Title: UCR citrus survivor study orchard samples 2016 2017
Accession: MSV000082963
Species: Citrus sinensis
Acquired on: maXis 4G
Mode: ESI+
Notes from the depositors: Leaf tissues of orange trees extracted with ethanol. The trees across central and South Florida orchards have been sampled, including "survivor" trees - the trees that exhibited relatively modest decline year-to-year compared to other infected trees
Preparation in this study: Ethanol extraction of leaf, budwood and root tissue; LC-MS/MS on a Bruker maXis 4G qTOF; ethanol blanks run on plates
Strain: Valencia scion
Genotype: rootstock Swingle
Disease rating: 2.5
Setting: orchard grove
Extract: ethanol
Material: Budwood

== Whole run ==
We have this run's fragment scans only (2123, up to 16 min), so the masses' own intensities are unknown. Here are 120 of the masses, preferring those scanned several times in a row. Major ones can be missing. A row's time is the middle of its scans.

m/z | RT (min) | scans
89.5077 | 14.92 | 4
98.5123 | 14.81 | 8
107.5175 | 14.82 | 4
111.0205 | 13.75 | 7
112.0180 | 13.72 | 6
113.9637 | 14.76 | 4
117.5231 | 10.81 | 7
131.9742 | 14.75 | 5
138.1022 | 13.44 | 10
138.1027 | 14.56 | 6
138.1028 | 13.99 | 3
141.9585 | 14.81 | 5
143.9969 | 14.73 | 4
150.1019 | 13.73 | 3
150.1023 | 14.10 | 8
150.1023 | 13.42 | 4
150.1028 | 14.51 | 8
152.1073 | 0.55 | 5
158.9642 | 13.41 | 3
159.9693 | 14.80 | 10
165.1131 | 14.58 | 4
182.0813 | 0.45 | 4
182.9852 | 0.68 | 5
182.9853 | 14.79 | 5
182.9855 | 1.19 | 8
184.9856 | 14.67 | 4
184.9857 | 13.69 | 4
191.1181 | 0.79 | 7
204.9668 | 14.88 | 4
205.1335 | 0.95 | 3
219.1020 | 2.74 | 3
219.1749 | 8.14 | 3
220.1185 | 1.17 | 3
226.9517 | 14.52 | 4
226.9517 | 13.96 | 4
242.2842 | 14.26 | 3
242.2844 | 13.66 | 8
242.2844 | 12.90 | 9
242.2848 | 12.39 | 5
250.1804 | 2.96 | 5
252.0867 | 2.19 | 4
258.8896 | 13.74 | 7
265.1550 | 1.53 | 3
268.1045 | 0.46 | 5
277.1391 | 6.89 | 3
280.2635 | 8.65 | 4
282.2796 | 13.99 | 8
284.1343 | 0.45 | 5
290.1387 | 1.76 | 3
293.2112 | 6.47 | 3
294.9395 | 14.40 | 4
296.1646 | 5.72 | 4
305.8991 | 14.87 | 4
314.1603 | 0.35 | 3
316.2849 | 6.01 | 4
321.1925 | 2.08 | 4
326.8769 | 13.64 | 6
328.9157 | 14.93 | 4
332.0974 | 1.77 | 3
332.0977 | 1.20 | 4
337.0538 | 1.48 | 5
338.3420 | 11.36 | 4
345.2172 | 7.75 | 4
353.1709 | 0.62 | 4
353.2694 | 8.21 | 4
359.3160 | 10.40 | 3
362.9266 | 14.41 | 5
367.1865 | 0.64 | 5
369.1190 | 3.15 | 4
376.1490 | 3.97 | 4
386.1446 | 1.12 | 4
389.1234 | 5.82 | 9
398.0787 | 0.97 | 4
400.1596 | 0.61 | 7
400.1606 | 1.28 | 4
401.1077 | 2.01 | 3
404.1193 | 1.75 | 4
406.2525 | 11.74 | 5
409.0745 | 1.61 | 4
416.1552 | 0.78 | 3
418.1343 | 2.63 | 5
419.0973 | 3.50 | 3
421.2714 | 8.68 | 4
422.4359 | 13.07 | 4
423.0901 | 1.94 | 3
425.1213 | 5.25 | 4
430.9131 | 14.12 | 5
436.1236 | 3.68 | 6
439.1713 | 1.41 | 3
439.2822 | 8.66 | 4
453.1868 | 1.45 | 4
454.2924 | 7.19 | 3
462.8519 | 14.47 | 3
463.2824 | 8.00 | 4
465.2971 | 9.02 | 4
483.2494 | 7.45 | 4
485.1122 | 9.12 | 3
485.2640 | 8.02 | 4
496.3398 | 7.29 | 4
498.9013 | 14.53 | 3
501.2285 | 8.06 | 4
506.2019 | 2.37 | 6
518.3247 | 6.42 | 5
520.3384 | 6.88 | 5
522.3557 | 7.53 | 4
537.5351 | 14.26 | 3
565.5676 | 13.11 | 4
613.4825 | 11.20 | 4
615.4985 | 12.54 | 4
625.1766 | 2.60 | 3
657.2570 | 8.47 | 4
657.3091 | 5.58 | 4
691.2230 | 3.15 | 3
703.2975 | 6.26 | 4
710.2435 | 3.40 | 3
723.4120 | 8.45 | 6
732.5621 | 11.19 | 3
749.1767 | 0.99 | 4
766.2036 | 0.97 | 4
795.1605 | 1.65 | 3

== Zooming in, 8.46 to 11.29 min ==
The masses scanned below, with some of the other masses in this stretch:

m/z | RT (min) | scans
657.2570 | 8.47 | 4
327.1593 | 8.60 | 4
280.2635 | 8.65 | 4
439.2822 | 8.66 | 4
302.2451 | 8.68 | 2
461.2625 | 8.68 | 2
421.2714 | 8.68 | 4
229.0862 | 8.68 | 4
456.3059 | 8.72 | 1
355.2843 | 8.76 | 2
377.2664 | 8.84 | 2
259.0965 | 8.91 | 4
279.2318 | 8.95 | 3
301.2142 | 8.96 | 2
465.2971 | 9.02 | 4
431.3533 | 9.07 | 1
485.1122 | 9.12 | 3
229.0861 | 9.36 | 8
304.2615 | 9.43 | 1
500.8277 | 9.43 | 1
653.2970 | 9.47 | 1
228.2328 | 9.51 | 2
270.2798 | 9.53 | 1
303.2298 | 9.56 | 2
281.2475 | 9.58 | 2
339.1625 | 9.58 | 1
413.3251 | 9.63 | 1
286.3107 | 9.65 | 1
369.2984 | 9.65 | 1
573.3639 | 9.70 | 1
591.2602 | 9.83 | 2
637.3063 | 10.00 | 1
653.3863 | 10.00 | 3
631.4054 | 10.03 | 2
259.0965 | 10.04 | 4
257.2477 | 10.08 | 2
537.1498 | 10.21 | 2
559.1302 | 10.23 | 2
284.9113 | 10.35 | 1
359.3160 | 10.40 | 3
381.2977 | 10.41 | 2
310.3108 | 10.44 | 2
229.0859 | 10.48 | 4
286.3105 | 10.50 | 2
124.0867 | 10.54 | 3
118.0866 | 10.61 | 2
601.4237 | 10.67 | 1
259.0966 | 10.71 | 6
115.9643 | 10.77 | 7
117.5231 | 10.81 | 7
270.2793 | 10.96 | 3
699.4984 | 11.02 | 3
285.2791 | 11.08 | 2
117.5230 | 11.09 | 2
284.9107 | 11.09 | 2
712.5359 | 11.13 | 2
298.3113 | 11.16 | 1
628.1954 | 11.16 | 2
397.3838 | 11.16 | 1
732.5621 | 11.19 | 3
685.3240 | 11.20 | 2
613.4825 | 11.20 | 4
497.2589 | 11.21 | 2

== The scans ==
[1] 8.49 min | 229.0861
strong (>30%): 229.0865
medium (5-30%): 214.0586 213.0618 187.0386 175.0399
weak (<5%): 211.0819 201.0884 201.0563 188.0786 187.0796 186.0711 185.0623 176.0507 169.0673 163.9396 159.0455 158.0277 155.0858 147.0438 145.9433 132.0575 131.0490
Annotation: Ion formula C14H13O3+; adduct and structure open.

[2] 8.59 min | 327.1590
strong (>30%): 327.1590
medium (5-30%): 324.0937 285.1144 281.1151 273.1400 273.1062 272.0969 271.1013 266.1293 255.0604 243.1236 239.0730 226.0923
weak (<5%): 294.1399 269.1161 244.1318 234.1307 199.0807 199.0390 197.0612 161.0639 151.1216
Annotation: Ion formula probably C20H23O4+.

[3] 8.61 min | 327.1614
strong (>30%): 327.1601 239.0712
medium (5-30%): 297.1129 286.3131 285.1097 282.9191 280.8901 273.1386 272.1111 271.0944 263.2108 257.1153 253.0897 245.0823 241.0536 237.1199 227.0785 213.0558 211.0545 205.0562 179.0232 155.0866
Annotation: Ion formula C20H23O4+; adduct and structure open. A better scan would help confirm this.

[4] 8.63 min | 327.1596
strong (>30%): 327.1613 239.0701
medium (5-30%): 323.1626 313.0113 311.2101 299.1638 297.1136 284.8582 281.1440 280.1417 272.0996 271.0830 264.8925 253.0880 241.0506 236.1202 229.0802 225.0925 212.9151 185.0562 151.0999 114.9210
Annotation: Ion formula C20H23O4+; adduct and structure open.

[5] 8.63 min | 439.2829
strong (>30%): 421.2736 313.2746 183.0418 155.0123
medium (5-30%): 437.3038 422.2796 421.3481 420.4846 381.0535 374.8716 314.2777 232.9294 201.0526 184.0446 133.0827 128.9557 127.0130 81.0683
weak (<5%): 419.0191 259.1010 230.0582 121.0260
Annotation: Tentatively CCCCCCCCCCCCCCCC(=O)OCC(O)COP(=O)(O)OCC or a related isomer (C21H43O7P, [M+H]+). Estimated probability 0.56. Class: Glycerophospholipids.
Fragment ions:
  183.0418 C5H12O5P+
  201.0526 C5H14O6P+
  313.2746 C19H37O3+ loss of C2H7O4P
  421.2736 C21H42O6P+ loss of H2O

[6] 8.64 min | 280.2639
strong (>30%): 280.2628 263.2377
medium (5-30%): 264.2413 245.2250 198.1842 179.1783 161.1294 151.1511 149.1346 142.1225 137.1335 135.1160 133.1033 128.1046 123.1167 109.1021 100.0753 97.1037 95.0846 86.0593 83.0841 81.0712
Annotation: Tentatively the lipid FA 18:2 amide (C18H33NO, [M+H]+). Estimated probability 0.55.
Fragment ions:
  81.0712 C6H9+ loss of C12H25NO
  86.0593 C4H8NO+ loss of C14H26
  95.0846 C7H11+ loss of C11H23NO
  100.0753 C5H10NO+ loss of C13H24
  109.1021 C8H13+ loss of C10H21NO
  123.1167 C9H15+ loss of C9H19NO
  135.1160 C10H15+ loss of C8H19NO
  137.1335 C10H17+ loss of C8H17NO
  142.1225 C8H16NO+ loss of C10H18
  179.1783 C13H23+ loss of C5H11NO
  198.1842 C12H24NO+ loss of C6H10
  245.2250 C18H29+ loss of H2O + NH3
  263.2377 C18H31O+ loss of NH3
  280.2628 C18H34NO+ precursor

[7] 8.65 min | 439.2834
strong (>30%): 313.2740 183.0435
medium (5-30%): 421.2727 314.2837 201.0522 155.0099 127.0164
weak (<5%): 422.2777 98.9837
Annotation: Tentatively CCCCCCCCCCCCCCCC(=O)OCC(O)COP(=O)(O)OCC or a related isomer (C21H43O7P, [M+H]+). Estimated probability 0.64.
Fragment ions:
  98.9837 H4O4P+
  127.0164 C2H8O4P+
  155.0099 C3H8O5P+
  201.0522 C5H14O6P+
  313.2740 C19H37O3+ loss of C2H7O4P
  421.2727 C21H42O6P+ loss of H2O

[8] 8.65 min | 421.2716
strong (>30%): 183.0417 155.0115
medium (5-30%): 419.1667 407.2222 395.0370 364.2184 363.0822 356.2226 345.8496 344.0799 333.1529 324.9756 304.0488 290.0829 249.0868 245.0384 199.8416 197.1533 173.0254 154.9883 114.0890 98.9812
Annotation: Comes out with scan 5, and together they fit one molecule, C21H43O7P, as [M+H]+ there and [M+H-H2O]+ here. The ion is then C21H42O6P+.
Fragment ions:
  154.9883 C6H4O3P+
  155.0115 C3H8O5P+
  183.0417 C5H12O5P+
  197.1533 C12H21O2+

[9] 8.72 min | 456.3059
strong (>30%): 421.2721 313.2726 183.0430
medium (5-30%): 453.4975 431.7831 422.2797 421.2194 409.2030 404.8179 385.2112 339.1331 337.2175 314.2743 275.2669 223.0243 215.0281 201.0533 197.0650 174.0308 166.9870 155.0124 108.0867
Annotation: Comes out with scan 5, and together they fit one molecule, C21H43O7P, as [M+H]+ there and [M+NH4]+ here. Without that clue: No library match. Formula: undetermined. Precursor loses H2O + NH3 to 421.2721.

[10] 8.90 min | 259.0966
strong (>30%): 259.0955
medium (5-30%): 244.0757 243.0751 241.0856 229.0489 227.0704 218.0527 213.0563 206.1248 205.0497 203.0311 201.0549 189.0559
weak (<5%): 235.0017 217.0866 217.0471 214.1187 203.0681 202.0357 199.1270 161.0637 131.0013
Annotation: Ion formula C15H15O4+; adduct and structure open. Estimated probability 1.00. Class: Coumarins and derivatives.
Fragment ions:
  189.0559 C11H9O3+ loss of C4H6O
  201.0549 C12H9O3+ loss of C3H6O
  205.0497 C11H9O4+ loss of C4H6
  213.0563 C13H9O3+ loss of C2H6O
  217.0866 C13H13O3+ loss of C2H2O
  227.0704 C14H11O3+ loss of CH4O
  229.0489 C13H9O4+ loss of C2H6
  241.0856 C15H13O3+ loss of H2O
  259.0955 C15H15O4+ precursor
Structure candidates for C15H14O4 [M+H]+, most likely first:
  5-Methoxyseselin, COc1cc2c(c3oc(=O)ccc13)C=CC(C)(C)O2 (24%)
  4-methoxy-8,8-dimethylpyrano[2,3-f]chromen-2-one, COc1cc(=O)oc2c3c(ccc12)OC(C)(C)C=C3 (11%)
  7-methoxy-2,2-dimethylpyrano[3,2-g]chromen-8-one, COc1cc2cc3c(cc2oc1=O)OC(C)(C)C=C3 (7%)
  Alloxanthoxyletin, COc1cc2oc(=O)ccc2c2c1C=CC(C)(C)O2 (6%)
  Xanthoxyletin, COc1c2c(cc3oc(=O)ccc13)OC(C)(C)C=C2 (6%)
  not listed (46%)

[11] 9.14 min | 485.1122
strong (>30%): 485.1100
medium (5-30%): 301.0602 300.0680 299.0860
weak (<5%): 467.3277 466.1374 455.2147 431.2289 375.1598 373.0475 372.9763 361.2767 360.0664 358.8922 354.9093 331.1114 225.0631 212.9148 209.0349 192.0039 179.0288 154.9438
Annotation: Ion formula C23H21F3N2NaO3S+; adduct and structure open. Another ion of the same compound would help confirm this. Estimated probability 0.90.
Fragment ions:
  192.0039 C8H2F3NNa+
  485.1100 C23H21F3N2NaO3S+ precursor

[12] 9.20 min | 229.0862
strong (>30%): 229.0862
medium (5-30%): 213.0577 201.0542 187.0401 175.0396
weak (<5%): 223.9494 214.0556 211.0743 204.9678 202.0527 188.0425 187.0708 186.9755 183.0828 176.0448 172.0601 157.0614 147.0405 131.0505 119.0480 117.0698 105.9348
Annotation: Ion formula C14H13O3+; adduct and structure open. Estimated probability 0.99.
Fragment ions:
  117.0698 C9H9+ loss of C5H4O3
  119.0480 C8H7O+ loss of C6H6O2
  131.0505 C9H7O+ loss of C5H6O2
  175.0396 C10H7O3+ loss of C4H6
  187.0401 C11H7O3+ loss of C3H6
  201.0542 C12H9O3+ loss of C2H4
  211.0743 C14H11O2+ loss of H2O
  229.0862 C14H13O3+ precursor

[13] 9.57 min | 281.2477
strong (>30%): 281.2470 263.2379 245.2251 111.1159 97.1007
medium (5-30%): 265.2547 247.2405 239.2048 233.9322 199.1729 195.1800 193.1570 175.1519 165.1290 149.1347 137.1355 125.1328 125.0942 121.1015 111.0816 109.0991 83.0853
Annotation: Ion formula C18H33O2+; adduct and structure open. Estimated probability 1.00.
Fragment ions:
  83.0853 C6H11+ loss of C12H22O2
  97.1007 C7H13+ loss of C11H20O2
  111.0816 C7H11O+ loss of C11H22O
  111.1159 C8H15+ loss of C10H18O2
  121.1015 C9H13+ loss of C9H20O2
  125.1328 C9H17+ loss of C9H16O2
  165.1290 C11H17O+ loss of C7H16O
  245.2251 C18H29+ loss of 2 H2O
  263.2379 C18H31O+ loss of H2O
  281.2470 C18H33O2+ precursor

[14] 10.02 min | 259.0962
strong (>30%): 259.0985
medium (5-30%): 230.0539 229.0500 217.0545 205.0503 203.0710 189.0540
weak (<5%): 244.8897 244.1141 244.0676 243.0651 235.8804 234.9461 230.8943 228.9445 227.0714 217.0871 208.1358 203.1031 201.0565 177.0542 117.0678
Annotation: Ion formula C15H15O4+; adduct and structure open. Estimated probability 0.98.
Fragment ions:
  177.0542 C10H9O3+ loss of C5H6O
  189.0540 C11H9O3+ loss of C4H6O
  201.0565 C12H9O3+ loss of C3H6O
  203.0710 C12H11O3+ loss of C3H4O
  205.0503 C11H9O4+ loss of C4H6
  217.0871 C13H13O3+ loss of C2H2O
  227.0714 C14H11O3+ loss of CH4O
  229.0500 C13H9O4+ loss of C2H6
  243.0651 C14H11O4+ loss of CH4
  259.0985 C15H15O4+ precursor

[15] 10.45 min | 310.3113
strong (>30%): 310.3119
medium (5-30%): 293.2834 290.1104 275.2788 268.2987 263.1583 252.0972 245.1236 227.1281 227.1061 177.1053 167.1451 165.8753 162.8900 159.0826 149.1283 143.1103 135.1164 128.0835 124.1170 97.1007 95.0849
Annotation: Ion formula C20H40NO+; adduct and structure open. A better scan would help confirm this.

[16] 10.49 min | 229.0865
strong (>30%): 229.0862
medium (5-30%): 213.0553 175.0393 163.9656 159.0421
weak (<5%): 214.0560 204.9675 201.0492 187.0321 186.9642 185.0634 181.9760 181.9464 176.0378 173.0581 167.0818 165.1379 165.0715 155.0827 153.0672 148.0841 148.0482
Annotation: Ion formula probably C14H13O3+.

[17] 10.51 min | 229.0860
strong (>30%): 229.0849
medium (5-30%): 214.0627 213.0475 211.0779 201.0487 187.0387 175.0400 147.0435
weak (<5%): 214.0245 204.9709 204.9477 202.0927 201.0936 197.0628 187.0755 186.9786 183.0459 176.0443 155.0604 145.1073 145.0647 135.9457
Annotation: Likely formula C14H12O3 ([M+H]+, ion C14H13O3+).

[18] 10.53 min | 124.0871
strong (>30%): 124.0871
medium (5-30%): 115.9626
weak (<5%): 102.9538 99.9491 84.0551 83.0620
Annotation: Ion formula probably C6H10N3+.

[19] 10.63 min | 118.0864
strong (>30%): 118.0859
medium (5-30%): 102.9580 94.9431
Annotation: Ion formula C5H12NO2+; adduct and structure open.

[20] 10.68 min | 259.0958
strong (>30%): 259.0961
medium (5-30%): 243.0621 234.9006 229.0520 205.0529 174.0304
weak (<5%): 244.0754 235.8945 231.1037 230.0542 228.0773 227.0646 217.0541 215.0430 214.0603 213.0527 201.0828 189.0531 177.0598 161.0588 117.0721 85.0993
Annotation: Ion formula C15H15O4+; adduct and structure open.

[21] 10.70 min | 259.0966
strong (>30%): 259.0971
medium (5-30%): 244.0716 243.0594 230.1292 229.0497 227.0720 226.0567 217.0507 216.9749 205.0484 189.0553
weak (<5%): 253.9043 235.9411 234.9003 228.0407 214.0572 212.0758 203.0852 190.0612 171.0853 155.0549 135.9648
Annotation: Ion formula C15H15O4+; adduct and structure open.

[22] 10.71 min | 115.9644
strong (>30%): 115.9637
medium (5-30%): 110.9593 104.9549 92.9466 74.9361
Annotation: Likely inorganic or metal-containing ion. Estimated probability 0.80.

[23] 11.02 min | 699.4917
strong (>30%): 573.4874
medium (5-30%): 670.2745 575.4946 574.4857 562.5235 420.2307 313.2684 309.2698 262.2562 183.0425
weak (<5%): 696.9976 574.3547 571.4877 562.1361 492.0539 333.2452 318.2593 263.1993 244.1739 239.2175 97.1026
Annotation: Ion formula probably C39H72O8P+. Estimated probability 0.58.
Fragment ions:
  97.1026 C7H13+
  183.0425 C5H12O5P+
  263.1993 C17H27O2+
  333.2452 C21H33O3+
  571.4877 C34H68O4P+ loss of C5H4O4
  573.4874 C37H65O4+ loss of C2H7O4P
Structure candidates for C39H71O8P [M+H]+, most likely first:
  CCC=CCC=CCC=CCCCCCCCC(=O)OC(COC(=O)CCCCCCCCCCCCCCC)COP(=O)(O)OCC (18%)
  CCCCC=CCC=CCCCCCCCC(=O)OC(COC(=O)CCCCCCCC=CCCCCCCC)COP(=O)(O)OCC (8%)
  CCC=CCC=CCC=CCCCCCCCCCC(=O)OC(COC(=O)CCCCCCCCCCCCC)COP(=O)(O)OCC (4%)
  not listed (70%)

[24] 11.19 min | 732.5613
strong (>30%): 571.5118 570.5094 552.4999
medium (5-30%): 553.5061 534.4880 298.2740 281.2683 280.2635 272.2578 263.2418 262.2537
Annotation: Likely formula C40H77NO10 ([M+H]+, ion C40H78NO10+). Estimated probability 0.98. Class: Sphingolipids.
Fragment ions:
  262.2537 C18H32N+
  272.2578 C16H34NO2+
  280.2635 C18H34NO+
  298.2740 C18H36NO2+
  534.4880 C34H64NO3+ loss of C6H14O7
  552.4999 C34H66NO4+ loss of C6H12O6
  570.5094 C34H68NO5+ loss of C6H10O5

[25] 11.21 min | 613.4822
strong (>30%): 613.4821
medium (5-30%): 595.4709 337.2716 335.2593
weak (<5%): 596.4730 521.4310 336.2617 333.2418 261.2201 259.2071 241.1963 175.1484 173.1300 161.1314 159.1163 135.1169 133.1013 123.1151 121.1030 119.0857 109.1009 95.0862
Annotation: Likely formula C39H64O5 ([M+H]+, ion C39H65O5+). Estimated probability 0.91. Class: Glycerolipids.
Fragment ions:
  95.0862 C7H11+
  109.1009 C8H13+
  119.0857 C9H11+
  133.1013 C10H13+
  135.1169 C10H15+
  159.1163 C12H15+
  161.1314 C12H17+
  175.1484 C13H19+
  241.1963 C18H25+
  259.2071 C18H27O+
  261.2201 C18H29O+
  333.2418 C21H33O3+
  335.2593 C21H35O3+
  337.2716 C21H37O3+
  595.4709 C39H63O4+ loss of H2O
  613.4821 C39H65O5+ precursor

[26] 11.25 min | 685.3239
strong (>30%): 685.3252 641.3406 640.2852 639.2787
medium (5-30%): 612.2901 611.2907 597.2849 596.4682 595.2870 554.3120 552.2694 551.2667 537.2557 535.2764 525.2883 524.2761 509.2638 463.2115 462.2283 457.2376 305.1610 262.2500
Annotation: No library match. Formula candidates: C39H49N4O3S2+, score 0.22.

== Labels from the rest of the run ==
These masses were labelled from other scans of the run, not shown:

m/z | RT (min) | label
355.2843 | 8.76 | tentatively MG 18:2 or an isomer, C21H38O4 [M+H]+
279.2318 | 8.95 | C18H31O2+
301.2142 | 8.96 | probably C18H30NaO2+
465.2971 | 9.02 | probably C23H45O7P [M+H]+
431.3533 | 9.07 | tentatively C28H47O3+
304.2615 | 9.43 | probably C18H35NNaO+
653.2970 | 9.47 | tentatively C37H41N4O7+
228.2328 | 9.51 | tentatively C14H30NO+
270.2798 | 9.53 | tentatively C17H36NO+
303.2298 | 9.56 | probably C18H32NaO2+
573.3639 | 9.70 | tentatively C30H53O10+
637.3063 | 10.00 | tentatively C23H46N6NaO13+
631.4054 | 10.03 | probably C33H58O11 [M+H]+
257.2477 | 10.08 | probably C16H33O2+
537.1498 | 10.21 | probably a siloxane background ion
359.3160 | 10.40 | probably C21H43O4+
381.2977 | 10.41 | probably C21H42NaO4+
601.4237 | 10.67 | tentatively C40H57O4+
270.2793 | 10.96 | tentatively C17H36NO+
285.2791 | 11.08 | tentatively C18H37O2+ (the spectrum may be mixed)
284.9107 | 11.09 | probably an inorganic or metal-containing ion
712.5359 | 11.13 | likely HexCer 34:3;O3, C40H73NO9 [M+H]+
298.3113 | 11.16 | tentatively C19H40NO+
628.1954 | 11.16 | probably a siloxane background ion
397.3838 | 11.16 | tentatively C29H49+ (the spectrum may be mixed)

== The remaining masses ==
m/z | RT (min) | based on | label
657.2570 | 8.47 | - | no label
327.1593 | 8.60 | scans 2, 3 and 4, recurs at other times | tentatively C20H23O4+ (perhaps background, or a peak's tail)
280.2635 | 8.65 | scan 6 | tentatively FA 18:2 amide, C18H33NO [M+H]+
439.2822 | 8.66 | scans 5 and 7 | tentatively CCCCCCCCCCCCCCCC(=O)OCC(O)COP(=O)(O)OCC or an isomer, C21H43O7P [M+H]+
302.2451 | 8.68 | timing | probably [M+Na]+ of the molecule that gives 280.2635 (tentatively FA 18:2 amide)
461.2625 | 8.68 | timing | probably [M+Na]+ of the molecule that gives 439.2822 (tentatively CCCCCCCCCCCCCCCC(=O)OCC(O)COP(=O)(O)OCC or an isomer)
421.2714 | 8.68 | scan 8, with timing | probably [M+H-H2O]+ of the molecule that gives 439.2822 (tentatively CCCCCCCCCCCCCCCC(=O)OCC(O)COP(=O)(O)OCC or an isomer)
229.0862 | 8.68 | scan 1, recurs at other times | probably C14H13O3+ (perhaps background, or a peak's tail)
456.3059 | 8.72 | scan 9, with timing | probably [M+NH4]+ of the molecule that gives 439.2822 (tentatively CCCCCCCCCCCCCCCC(=O)OCC(O)COP(=O)(O)OCC or an isomer)
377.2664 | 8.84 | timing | probably [M+Na]+ of the molecule that gives 355.2843 (tentatively MG 18:2 or an isomer)
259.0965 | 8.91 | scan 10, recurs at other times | C15H15O4+ (perhaps background, or a peak's tail)
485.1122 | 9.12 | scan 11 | probably C23H21F3N2NaO3S+
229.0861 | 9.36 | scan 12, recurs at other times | C14H13O3+ (perhaps background, or a peak's tail)
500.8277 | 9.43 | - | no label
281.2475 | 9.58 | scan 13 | C18H33O2+
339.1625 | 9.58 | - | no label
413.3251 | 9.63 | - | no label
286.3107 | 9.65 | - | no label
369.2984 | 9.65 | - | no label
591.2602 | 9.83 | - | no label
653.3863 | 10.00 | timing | probably [M+Na]+ of the molecule that gives 631.4054 (C33H58O11)
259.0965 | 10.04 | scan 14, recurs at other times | C15H15O4+ (perhaps background, or a peak's tail)
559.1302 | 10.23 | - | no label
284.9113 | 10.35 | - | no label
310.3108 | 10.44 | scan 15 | probably C20H40NO+
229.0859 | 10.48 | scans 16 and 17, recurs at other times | probably C14H12O3 [M+H]+ (perhaps background, or a peak's tail)
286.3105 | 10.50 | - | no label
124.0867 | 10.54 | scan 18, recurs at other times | tentatively C6H10N3+ (perhaps background, or a peak's tail)
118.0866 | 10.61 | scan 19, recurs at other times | probably C5H12NO2+ (perhaps background, or a peak's tail)
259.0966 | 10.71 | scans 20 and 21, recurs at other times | probably C15H15O4+ (perhaps background, or a peak's tail)
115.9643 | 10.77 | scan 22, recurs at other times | probably an inorganic or metal-containing ion (perhaps background, or a peak's tail)
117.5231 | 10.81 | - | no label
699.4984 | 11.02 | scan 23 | tentatively C39H72O8P+
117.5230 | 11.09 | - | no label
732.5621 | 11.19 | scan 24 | probably C40H77NO10 [M+H]+
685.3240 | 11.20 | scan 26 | no label
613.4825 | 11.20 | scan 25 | probably C39H64O5 [M+H]+
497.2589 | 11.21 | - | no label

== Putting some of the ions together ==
- At 8.65 min, 2 masses probably come from one molecule, tentatively FA 18:2 amide (C18H33NO): 280.2635 [M+H]+ and 302.2451 [M+Na]+.
- At 8.66 min, 4 masses probably come from one molecule, tentatively CCCCCCCCCCCCCCCC(=O)OCC(O)COP(=O)(O)OCC or an isomer (C21H43O7P): 439.2822 [M+H]+, 461.2625 [M+Na]+, 456.3059 [M+NH4]+ and 421.2714 [M+H-H2O]+.
- At 8.76 min, 2 masses probably come from one molecule, tentatively MG 18:2 or an isomer (C21H38O4): 355.2843 [M+H]+ and 377.2664 [M+Na]+.
- At 10.03 min, 2 masses probably come from one molecule, C33H58O11: 631.4054 [M+H]+ and 653.3863 [M+Na]+.